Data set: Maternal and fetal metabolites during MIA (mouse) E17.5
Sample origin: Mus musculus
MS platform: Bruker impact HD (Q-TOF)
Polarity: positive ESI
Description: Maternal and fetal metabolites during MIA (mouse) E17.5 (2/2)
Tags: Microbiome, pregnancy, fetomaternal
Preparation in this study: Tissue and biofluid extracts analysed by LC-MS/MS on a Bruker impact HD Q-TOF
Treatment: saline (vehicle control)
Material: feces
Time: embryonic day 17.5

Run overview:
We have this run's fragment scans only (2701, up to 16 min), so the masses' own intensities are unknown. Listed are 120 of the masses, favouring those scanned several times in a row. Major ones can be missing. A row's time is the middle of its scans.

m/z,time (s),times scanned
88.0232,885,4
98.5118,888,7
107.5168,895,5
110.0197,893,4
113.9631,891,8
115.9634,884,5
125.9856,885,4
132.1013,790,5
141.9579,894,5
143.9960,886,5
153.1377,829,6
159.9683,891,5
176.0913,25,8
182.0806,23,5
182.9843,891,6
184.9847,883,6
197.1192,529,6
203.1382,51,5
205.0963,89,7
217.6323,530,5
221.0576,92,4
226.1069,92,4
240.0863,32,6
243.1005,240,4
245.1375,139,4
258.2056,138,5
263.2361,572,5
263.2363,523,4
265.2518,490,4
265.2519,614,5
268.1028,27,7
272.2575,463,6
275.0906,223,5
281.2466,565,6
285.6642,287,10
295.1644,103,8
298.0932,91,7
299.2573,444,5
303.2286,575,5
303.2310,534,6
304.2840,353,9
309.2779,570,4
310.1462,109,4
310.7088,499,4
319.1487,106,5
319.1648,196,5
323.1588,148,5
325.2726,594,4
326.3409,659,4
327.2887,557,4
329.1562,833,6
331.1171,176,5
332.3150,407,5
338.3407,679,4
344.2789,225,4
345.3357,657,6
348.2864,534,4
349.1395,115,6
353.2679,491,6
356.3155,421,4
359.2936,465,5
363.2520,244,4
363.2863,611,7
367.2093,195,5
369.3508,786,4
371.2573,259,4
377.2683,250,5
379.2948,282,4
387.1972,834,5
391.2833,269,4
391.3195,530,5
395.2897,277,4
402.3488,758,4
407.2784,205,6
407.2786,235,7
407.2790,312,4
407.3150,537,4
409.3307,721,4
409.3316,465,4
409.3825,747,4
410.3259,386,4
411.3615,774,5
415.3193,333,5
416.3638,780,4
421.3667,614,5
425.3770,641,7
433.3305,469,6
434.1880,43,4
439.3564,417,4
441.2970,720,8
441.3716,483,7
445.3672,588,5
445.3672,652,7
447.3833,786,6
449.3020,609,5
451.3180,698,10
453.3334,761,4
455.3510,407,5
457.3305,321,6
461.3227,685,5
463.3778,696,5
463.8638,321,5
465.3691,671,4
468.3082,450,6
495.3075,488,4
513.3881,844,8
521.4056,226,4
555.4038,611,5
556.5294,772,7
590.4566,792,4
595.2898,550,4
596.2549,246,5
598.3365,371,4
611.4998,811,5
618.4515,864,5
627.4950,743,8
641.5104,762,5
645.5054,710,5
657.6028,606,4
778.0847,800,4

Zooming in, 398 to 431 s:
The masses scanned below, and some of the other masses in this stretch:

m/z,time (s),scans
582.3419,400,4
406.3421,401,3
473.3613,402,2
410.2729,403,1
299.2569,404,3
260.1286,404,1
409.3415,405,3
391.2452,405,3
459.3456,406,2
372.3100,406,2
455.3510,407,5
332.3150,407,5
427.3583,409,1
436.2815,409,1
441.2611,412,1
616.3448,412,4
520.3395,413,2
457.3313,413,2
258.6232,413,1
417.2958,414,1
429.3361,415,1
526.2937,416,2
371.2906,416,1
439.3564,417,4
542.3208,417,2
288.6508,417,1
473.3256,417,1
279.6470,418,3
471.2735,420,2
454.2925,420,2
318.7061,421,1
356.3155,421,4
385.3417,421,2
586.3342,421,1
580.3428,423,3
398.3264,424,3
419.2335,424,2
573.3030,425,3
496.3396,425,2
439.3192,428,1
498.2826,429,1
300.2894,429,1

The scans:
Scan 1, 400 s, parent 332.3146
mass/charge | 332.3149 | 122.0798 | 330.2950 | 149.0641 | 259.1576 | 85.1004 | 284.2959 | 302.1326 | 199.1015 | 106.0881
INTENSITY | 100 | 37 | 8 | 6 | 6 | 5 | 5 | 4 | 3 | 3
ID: Best ion formula, uncertain: C19H42NO3+. (p = 0.58).
Peak formulas, by exact mass: 85.1004 = C6H13+ | 122.0798 = C4H12NO3+ | 332.3149 = C19H42NO3+ precursor

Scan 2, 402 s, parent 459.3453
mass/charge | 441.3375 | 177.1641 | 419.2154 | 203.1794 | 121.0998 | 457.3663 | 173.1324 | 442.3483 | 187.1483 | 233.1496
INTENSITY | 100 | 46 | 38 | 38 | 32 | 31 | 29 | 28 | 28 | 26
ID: Best ion formula, uncertain: C29H47O4+. This scan alone may not settle the call.

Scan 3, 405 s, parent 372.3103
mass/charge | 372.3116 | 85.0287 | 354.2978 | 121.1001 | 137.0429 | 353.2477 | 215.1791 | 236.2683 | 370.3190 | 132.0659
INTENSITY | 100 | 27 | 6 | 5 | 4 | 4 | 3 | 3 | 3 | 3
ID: The ion is C21H42NO4+. (p = 0.96). Class: Fatty Acyls.
Peak formulas, by exact mass: 85.0287 = C4H5O2+ | 121.1001 = C9H13+ | 132.0659 = C5H10NO3+ | 354.2978 = C21H40NO3+ loss of H2O | 372.3116 = C21H42NO4+ precursor

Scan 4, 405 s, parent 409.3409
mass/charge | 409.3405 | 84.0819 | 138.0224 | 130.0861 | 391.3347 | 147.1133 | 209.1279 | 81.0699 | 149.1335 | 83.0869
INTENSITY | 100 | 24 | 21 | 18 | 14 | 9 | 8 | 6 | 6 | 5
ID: Best ion formula, uncertain: C24H45N2O3+. This scan alone may not settle the call.

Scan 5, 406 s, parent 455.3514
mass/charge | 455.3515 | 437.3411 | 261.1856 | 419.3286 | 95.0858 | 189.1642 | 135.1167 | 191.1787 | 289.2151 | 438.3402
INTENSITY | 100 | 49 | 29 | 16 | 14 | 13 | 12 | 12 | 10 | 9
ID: The ion is C30H47O3+. (p = 1.00).
Peak formulas, by exact mass: 95.0858 = C7H11+ | 135.1167 = C10H15+ | 189.1642 = C14H21+ | 191.1787 = C14H23+ | 261.1856 = C17H25O2+ loss of C13H22O | 289.2151 = C19H29O2+ loss of C11H18O | 419.3286 = C30H43O+ loss of 2 H2O | 437.3411 = C30H45O2+ loss of H2O | 455.3515 = C30H47O3+ precursor

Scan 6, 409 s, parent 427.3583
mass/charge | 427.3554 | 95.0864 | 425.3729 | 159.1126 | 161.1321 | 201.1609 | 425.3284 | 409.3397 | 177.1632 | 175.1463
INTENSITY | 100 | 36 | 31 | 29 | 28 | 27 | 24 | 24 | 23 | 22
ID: The ion is C29H47O2+. This scan alone may not settle the call.

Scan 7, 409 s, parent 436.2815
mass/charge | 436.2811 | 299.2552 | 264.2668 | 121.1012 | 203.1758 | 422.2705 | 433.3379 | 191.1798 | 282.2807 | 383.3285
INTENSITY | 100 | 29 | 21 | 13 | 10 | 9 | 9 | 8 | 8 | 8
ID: By mass alone: 121.1012 C9H13+.

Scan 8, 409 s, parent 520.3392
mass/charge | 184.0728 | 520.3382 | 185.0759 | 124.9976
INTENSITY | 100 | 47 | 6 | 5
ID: C26H51NO7P+; most likely C26H50NO7P as [M+H]+. No structure assigned. This scan alone may not settle the call. (p = 0.91).
Peak formulas, by exact mass: 184.0728 = C5H15NO4P+ | 520.3382 = C26H51NO7P+ precursor

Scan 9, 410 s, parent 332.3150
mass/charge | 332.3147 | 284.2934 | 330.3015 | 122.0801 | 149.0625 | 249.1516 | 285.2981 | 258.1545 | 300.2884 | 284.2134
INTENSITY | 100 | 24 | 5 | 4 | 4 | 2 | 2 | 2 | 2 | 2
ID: The ion is C19H42NO3+. (p = 0.91).
Peak formulas, by exact mass: 122.0801 = C4H12NO3+ | 284.2934 = C18H38NO+ loss of CH4O2 | 300.2884 = C18H38NO2+ loss of CH4O | 332.3147 = C19H42NO3+ precursor

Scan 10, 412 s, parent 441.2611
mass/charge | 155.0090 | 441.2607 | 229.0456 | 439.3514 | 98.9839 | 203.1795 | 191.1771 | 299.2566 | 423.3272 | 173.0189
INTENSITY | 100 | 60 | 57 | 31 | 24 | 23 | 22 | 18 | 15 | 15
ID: Tentatively the lipid LPG O-14:1 (C20H41O8P, [M+H]+). (p = 0.57).
Peak formulas, by exact mass: 98.9839 = H4O4P+ | 155.0090 = C3H8O5P+ | 203.1795 = C15H23+ | 229.0456 = C6H14O7P+ | 299.2566 = C18H35O3+ loss of C2H7O5P | 441.2607 = C20H42O8P+ precursor

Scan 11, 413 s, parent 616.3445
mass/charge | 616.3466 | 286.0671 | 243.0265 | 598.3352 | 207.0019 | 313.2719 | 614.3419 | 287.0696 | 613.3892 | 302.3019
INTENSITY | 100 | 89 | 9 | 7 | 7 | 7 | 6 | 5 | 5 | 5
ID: C27H55NO12P+; most likely C27H54NO12P as [M+H]+. No structure assigned. (p = 0.73).
Peak formulas, by exact mass: 286.0671 = C8H17NO8P+ | 302.3019 = C18H40NO2+ | 313.2719 = C19H37O3+ | 598.3352 = C27H53NO11P+ loss of H2O | 616.3466 = C27H55NO12P+ precursor

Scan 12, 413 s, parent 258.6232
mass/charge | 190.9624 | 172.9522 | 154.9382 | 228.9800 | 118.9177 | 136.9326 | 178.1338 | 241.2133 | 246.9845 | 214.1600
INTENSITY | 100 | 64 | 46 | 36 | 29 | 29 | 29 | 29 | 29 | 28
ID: Likely inorganic or metal-containing ion. This scan alone may not settle the call. (p = 0.77)

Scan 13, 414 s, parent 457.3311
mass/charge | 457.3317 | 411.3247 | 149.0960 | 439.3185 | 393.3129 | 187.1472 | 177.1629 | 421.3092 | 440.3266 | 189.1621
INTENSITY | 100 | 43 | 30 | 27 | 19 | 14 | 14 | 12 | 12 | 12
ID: The ion is C29H45O4+. (p = 1.00).
Peak formulas, by exact mass: 149.0960 = C10H13O+ | 177.1629 = C13H21+ | 187.1472 = C14H19+ | 189.1621 = C14H21+ | 393.3129 = C28H41O+ loss of CH2O2 + H2O | 411.3247 = C28H43O2+ loss of CH2O2 | 421.3092 = C29H41O2+ loss of 2 H2O | 439.3185 = C29H43O3+ loss of H2O | 440.3266 = C29H44O3+• | 457.3317 = C29H45O4+ precursor

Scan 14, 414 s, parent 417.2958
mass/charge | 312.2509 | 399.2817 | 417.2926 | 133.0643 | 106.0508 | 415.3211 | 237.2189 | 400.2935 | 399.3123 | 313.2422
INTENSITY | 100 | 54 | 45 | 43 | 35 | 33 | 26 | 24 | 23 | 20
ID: Best ion formula, uncertain: C21H41N2O6+. This scan alone may not settle the call. (p = 0.79).
Peak formulas, by exact mass: 133.0643 = C9H9O+ | 237.2189 = C16H29O+ loss of C5H12N2O5 | 312.2509 = C18H34NO3+ loss of C3H7NO3 | 399.2817 = C21H39N2O5+ loss of H2O | 417.2926 = C21H41N2O6+ precursor

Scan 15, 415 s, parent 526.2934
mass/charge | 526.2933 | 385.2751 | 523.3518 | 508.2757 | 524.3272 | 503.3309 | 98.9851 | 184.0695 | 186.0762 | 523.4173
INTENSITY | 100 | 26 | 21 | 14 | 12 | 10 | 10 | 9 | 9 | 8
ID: Best ion formula, uncertain: C27H45NO7P+.

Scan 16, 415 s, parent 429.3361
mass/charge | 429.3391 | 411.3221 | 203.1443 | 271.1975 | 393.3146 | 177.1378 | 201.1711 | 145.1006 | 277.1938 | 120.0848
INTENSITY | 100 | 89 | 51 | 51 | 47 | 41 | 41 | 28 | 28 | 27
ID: Mass differences fit 2 H2O to 393.3146. By mass alone: 145.1006 C11H13+.

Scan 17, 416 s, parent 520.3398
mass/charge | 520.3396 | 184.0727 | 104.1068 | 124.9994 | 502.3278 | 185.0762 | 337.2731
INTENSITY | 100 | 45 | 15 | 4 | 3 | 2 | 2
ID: [M+H]+ of LPC 18:2, C26H50NO7P (rule-based lipid annotation). Double-bond position and branching are not determined.
Peak formulas, by exact mass: 104.1068 = C5H14NO+ | 124.9994 = C2H6O4P+ | 184.0727 = C5H15NO4P+ | 337.2731 = C21H37O3+ loss of C5H14NO4P | 502.3278 = C26H49NO6P+ loss of H2O | 520.3396 = C26H51NO7P+ precursor

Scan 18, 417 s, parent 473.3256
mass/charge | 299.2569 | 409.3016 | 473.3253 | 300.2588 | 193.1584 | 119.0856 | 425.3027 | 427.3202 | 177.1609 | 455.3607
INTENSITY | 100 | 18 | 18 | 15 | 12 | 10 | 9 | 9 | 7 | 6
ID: Best ion formula, uncertain: C29H45O5+. (p = 0.84).
Peak formulas, by exact mass: 119.0856 = C9H11+ | 193.1584 = C13H21O+ | 299.2569 = C18H35O3+ loss of C11H10O2 | 425.3027 = C28H41O3+ loss of CH4O2 | 427.3202 = C28H43O3+ loss of CH2O2 | 473.3253 = C29H45O5+ precursor

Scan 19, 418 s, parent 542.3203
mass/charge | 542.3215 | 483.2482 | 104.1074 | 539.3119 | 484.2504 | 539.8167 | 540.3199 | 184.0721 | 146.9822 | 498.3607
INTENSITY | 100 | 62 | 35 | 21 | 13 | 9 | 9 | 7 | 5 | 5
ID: Appears at about the same time as scan 17, and the two masses fit one molecule, C26H50NO7P, as [M+H]+ there and [M+Na]+ here. Tentatively the lipid LPC 18:2 (C26H50NO7P, [M+Na]+). (p = 0.59).
Peak formulas, by exact mass: 104.1074 = C5H14NO+ | 146.9822 = C2H5NaO4P+ | 483.2482 = C23H41NaO7P+ loss of C3H9N | 542.3215 = C26H50NNaO7P+ precursor

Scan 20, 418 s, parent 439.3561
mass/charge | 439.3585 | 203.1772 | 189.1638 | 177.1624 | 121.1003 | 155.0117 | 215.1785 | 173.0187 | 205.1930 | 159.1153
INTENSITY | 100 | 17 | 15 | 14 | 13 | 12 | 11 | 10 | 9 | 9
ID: The ion is C30H47O2+. (p = 1.00).
Peak formulas, by exact mass: 121.1003 = C9H13+ | 159.1153 = C12H15+ | 177.1624 = C13H21+ | 189.1638 = C14H21+ | 203.1772 = C15H23+ | 205.1930 = C15H25+ | 215.1785 = C16H23+ | 439.3585 = C30H47O2+ precursor
Structure candidates for C30H48O3 [M+H-H2O]+, most likely first: Bryonolic acid, CC1(C(=O)O)CCC2(C)CCC3(C)C4=C(CCC3(C)C2C1)C1(C)CCC(O)C(C)(C)C1CC4: 0.16 | Oleanolic acid, CC1(C)CCC2(C(=O)O)CCC3(C)C(=CCC4C5(C)CCC(O)C(C)(C)C5CCC43C)C2C1: 0.08 | Katonic acid, CC1(C(=O)O)CCC2(C)CCC3(C)C(=CCC4C5(C)CCC(O)C(C)(C)C5CCC43C)C2C1: 0.07 | other: 0.69

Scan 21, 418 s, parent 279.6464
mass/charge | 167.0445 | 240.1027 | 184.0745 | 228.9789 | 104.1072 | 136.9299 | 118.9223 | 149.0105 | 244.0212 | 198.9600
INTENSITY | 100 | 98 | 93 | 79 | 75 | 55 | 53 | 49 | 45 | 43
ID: No annotation.

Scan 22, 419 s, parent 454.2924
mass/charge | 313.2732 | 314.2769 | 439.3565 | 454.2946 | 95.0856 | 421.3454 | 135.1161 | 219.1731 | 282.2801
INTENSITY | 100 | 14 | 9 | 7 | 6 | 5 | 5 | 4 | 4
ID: Level 3: LPE 16:0 | C21H44NO7P | [M+H]+. The spectrum gives chain length, not branching or attachment site.
Peak formulas, by exact mass: 95.0856 = C7H11+ | 135.1161 = C10H15+ | 219.1731 = C15H23O+ | 313.2732 = C19H37O3+ loss of C2H8NO4P | 454.2946 = C21H45NO7P+ precursor

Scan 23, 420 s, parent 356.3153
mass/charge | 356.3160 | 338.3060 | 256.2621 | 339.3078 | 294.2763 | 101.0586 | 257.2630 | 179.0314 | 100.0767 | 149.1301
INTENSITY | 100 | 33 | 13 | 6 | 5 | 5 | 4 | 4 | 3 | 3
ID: C21H42NO3+; most likely C21H41NO3 as [M+H]+. No structure assigned. (p = 0.79).
Peak formulas, by exact mass: 101.0586 = C5H9O2+ | 256.2621 = C16H34NO+ loss of C5H8O2 | 294.2763 = C19H36NO+ loss of C2H6O2 | 338.3060 = C21H40NO2+ loss of H2O | 356.3160 = C21H42NO3+ precursor

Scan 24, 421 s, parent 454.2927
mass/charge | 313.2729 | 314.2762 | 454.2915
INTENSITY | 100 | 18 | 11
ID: LPE 16:0, C21H44NO7P, [M+H]+; lysophosphatidylethanolamine by its class-specific fragments.
Peak formulas, by exact mass: 313.2729 = C19H37O3+ loss of C2H8NO4P | 454.2915 = C21H45NO7P+ precursor

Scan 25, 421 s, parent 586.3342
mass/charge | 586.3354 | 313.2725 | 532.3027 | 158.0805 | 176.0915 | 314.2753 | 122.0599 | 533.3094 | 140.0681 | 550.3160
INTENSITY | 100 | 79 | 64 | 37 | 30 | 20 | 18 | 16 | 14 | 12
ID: C26H53NO11P+; most likely C26H52NO11P as [M+H]+. No structure assigned. (p = 0.79).
Peak formulas, by exact mass: 122.0599 = C7H8NO+ | 158.0805 = C7H12NO3+ | 176.0915 = C7H14NO4+ | 313.2725 = C19H37O3+ | 532.3027 = C26H47NO8P+ loss of 3 H2O | 586.3354 = C26H53NO11P+ precursor

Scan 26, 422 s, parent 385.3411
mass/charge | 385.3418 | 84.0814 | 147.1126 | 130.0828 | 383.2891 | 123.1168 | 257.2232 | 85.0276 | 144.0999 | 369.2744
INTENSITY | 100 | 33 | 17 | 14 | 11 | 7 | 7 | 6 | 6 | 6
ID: The ion is C22H45N2O3+. May be an in-source fragment.

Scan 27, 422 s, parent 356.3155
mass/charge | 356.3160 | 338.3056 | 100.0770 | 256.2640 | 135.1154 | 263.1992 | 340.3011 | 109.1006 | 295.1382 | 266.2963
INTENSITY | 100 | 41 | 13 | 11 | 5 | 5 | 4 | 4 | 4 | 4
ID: The ion is C21H42NO3+. (p = 0.98).
Peak formulas, by exact mass: 109.1006 = C8H13+ | 135.1154 = C10H15+ | 256.2640 = C16H34NO+ loss of C5H8O2 | 338.3056 = C21H40NO2+ loss of H2O | 356.3160 = C21H42NO3+ precursor

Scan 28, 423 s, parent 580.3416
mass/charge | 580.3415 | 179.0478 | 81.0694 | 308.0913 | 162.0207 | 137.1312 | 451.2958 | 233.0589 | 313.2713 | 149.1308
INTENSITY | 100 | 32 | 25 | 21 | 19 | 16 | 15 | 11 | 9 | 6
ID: Tentatively CC(C)=CCCC(C)=CCCC(C)=CCCC(C)=CCSCC(NC(=O)CCC(N)C(=O)O)C(=O)NCC(=O)O or a related isomer (C30H49N3O6S, [M+H]+). (p = 0.58).
Peak formulas, by exact mass: 81.0694 = C6H9+ | 137.1312 = C10H17+ | 149.1308 = C11H17+ | 162.0207 = C5H8NO3S+ | 313.2713 = C19H37O3+ | 451.2958 = C25H43N2O3S+ loss of C5H7NO3 | 580.3415 = C30H50N3O6S+ precursor

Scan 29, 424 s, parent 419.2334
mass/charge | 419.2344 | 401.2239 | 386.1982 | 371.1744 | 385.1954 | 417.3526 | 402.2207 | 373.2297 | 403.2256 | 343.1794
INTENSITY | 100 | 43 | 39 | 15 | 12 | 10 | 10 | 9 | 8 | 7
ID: Formula candidates: C24H36O4P+, score 0.20; C23H35N2O3S+, score 0.14. Mass differences fit H2O to 401.2239.

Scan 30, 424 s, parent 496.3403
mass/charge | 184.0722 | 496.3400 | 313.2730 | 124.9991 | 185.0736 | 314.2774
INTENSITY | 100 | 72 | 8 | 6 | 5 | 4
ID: The ion is C24H51NO7P+. (p = 0.99).
Peak formulas, by exact mass: 124.9991 = C2H6O4P+ | 184.0722 = C5H15NO4P+ | 313.2730 = C19H37O3+ loss of C5H14NO4P | 496.3400 = C24H51NO7P+ precursor

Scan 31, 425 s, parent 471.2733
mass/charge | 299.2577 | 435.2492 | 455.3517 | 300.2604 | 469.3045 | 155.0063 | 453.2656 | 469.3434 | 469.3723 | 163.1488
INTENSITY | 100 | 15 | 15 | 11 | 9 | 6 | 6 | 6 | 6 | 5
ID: Tentatively the lipid LPG 15:0 (C21H43O9P, [M+H]+). (p = 0.58).
Peak formulas, by exact mass: 299.2577 = C18H35O3+ loss of C3H9O6P | 435.2492 = C21H40O7P+ loss of 2 H2O

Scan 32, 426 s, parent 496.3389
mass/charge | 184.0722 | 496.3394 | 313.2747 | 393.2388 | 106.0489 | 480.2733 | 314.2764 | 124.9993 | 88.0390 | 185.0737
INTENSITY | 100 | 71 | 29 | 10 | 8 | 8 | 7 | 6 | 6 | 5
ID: The ion is C24H51NO7P+. (p = 1.00). Class: Glycerophospholipids.
Peak formulas, by exact mass: 88.0390 = C3H6NO2+ | 106.0489 = C3H8NO3+ | 124.9993 = C2H6O4P+ | 184.0722 = C5H15NO4P+ | 313.2747 = C22H35N+• | 393.2388 = C19H38O6P+ loss of C5H13NO | 496.3394 = C24H51NO7P+ precursor

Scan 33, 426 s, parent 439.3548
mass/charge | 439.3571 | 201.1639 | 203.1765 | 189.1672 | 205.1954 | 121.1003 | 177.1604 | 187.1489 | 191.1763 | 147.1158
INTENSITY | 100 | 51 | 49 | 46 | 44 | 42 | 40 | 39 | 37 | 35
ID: By mass alone: 147.1158 C11H15+, 121.1003 C9H13+.

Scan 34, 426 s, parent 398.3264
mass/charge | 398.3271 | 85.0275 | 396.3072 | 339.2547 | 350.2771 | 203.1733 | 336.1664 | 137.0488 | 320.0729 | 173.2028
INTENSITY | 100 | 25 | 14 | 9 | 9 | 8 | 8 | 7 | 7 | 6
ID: Best ion formula, uncertain: C23H44NO4+.

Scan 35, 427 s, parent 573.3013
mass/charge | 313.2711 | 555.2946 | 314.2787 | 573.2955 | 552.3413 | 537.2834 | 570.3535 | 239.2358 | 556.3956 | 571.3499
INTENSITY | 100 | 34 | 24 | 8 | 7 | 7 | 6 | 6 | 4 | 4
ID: Probably LPI 16:0, C25H49O12P, as [M+H]+. (p = 0.87).
Peak formulas, by exact mass: 239.2358 = C16H31O+ | 313.2711 = C19H37O3+ | 537.2834 = C25H46O10P+ loss of 2 H2O | 573.2955 = C25H50O12P+ precursor

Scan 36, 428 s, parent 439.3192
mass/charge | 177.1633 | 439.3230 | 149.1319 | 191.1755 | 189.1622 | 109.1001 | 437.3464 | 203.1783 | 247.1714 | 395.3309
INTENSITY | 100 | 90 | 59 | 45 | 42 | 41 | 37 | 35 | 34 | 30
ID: By mass alone: 149.1319 C11H17+, 109.1001 C8H13+.

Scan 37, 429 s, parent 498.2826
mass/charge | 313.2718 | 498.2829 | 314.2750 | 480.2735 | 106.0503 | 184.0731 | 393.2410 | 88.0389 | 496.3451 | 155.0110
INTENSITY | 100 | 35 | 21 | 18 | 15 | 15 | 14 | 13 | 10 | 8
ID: Tentatively the lipid LPS 16:0 (C22H44NO9P, [M+H]+). (p = 0.64).
Peak formulas, by exact mass: 88.0389 = C3H6NO2+ | 106.0503 = C3H8NO3+ | 184.0731 = C5H15NO4P+ | 313.2718 = C19H37O3+ loss of C3H8NO6P | 393.2410 = C19H38O6P+ loss of C3H7NO3 | 498.2829 = C22H45NO9P+ precursor

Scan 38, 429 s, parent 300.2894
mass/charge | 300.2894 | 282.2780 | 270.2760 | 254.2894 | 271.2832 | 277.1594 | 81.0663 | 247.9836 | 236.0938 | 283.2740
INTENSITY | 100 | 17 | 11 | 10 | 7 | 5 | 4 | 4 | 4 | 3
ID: The ion is C18H38NO2+.

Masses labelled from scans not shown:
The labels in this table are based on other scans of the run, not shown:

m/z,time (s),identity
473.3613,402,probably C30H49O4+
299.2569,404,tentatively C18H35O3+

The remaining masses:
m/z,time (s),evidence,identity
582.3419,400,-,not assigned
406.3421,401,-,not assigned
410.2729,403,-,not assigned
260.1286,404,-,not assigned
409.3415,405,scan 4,tentatively C24H45N2O3+
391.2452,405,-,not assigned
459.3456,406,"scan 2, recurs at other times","tentatively C29H47O4+ (perhaps background, or a peak's tail)"
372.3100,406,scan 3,C21H42NO4+
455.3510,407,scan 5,C30H47O3+
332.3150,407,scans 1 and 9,tentatively C19H42NO3+
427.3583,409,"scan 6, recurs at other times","probably C29H47O2+ (perhaps background, or a peak's tail)"
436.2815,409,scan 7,not assigned
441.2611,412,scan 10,"tentatively LPG O-14:1, C20H41O8P [M+H]+"
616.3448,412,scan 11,probably C27H54NO12P [M+H]+
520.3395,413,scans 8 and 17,"LPC 18:2, C26H50NO7P [M+H]+"
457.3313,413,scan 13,C29H45O4+
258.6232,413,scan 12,probably an inorganic or metal-containing ion
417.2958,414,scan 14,tentatively C21H41N2O6+
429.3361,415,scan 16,not assigned
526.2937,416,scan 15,tentatively C27H45NO7P+
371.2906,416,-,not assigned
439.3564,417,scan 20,C30H47O2+
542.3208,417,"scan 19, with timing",probably [M+Na]+ of the molecule that gives 520.3395 (LPC 18:2)
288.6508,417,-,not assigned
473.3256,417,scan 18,tentatively C29H45O5+
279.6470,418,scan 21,not assigned
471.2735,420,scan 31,"tentatively LPG 15:0, C21H43O9P [M+H]+"
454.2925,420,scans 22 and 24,"LPE 16:0, C21H44NO7P [M+H]+"
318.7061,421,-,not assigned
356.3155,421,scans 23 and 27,probably C21H41NO3 [M+H]+
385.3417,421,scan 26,probably C22H45N2O3+
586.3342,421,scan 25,probably C26H52NO11P [M+H]+
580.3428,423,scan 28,"tentatively CC(C)=CCCC(C)=CCCC(C)=CCCC(C)=CCSCC(NC(=O)CCC(N)C(=O)O)C(=O)NCC(=O)O or an isomer, C30H49N3O6S [M+H]+"
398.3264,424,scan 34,tentatively C23H44NO4+
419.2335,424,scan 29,not assigned
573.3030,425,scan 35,"likely LPI 16:0, C25H49O12P [M+H]+"
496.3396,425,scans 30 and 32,C24H51NO7P+
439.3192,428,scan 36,not assigned
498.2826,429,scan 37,"tentatively LPS 16:0, C22H44NO9P [M+H]+"
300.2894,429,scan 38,probably C18H38NO2+

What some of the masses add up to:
- At 413 s, 2 masses probably come from one molecule, LPC 18:2 (C26H50NO7P): 520.3395 [M+H]+ and 542.3208 [M+Na]+.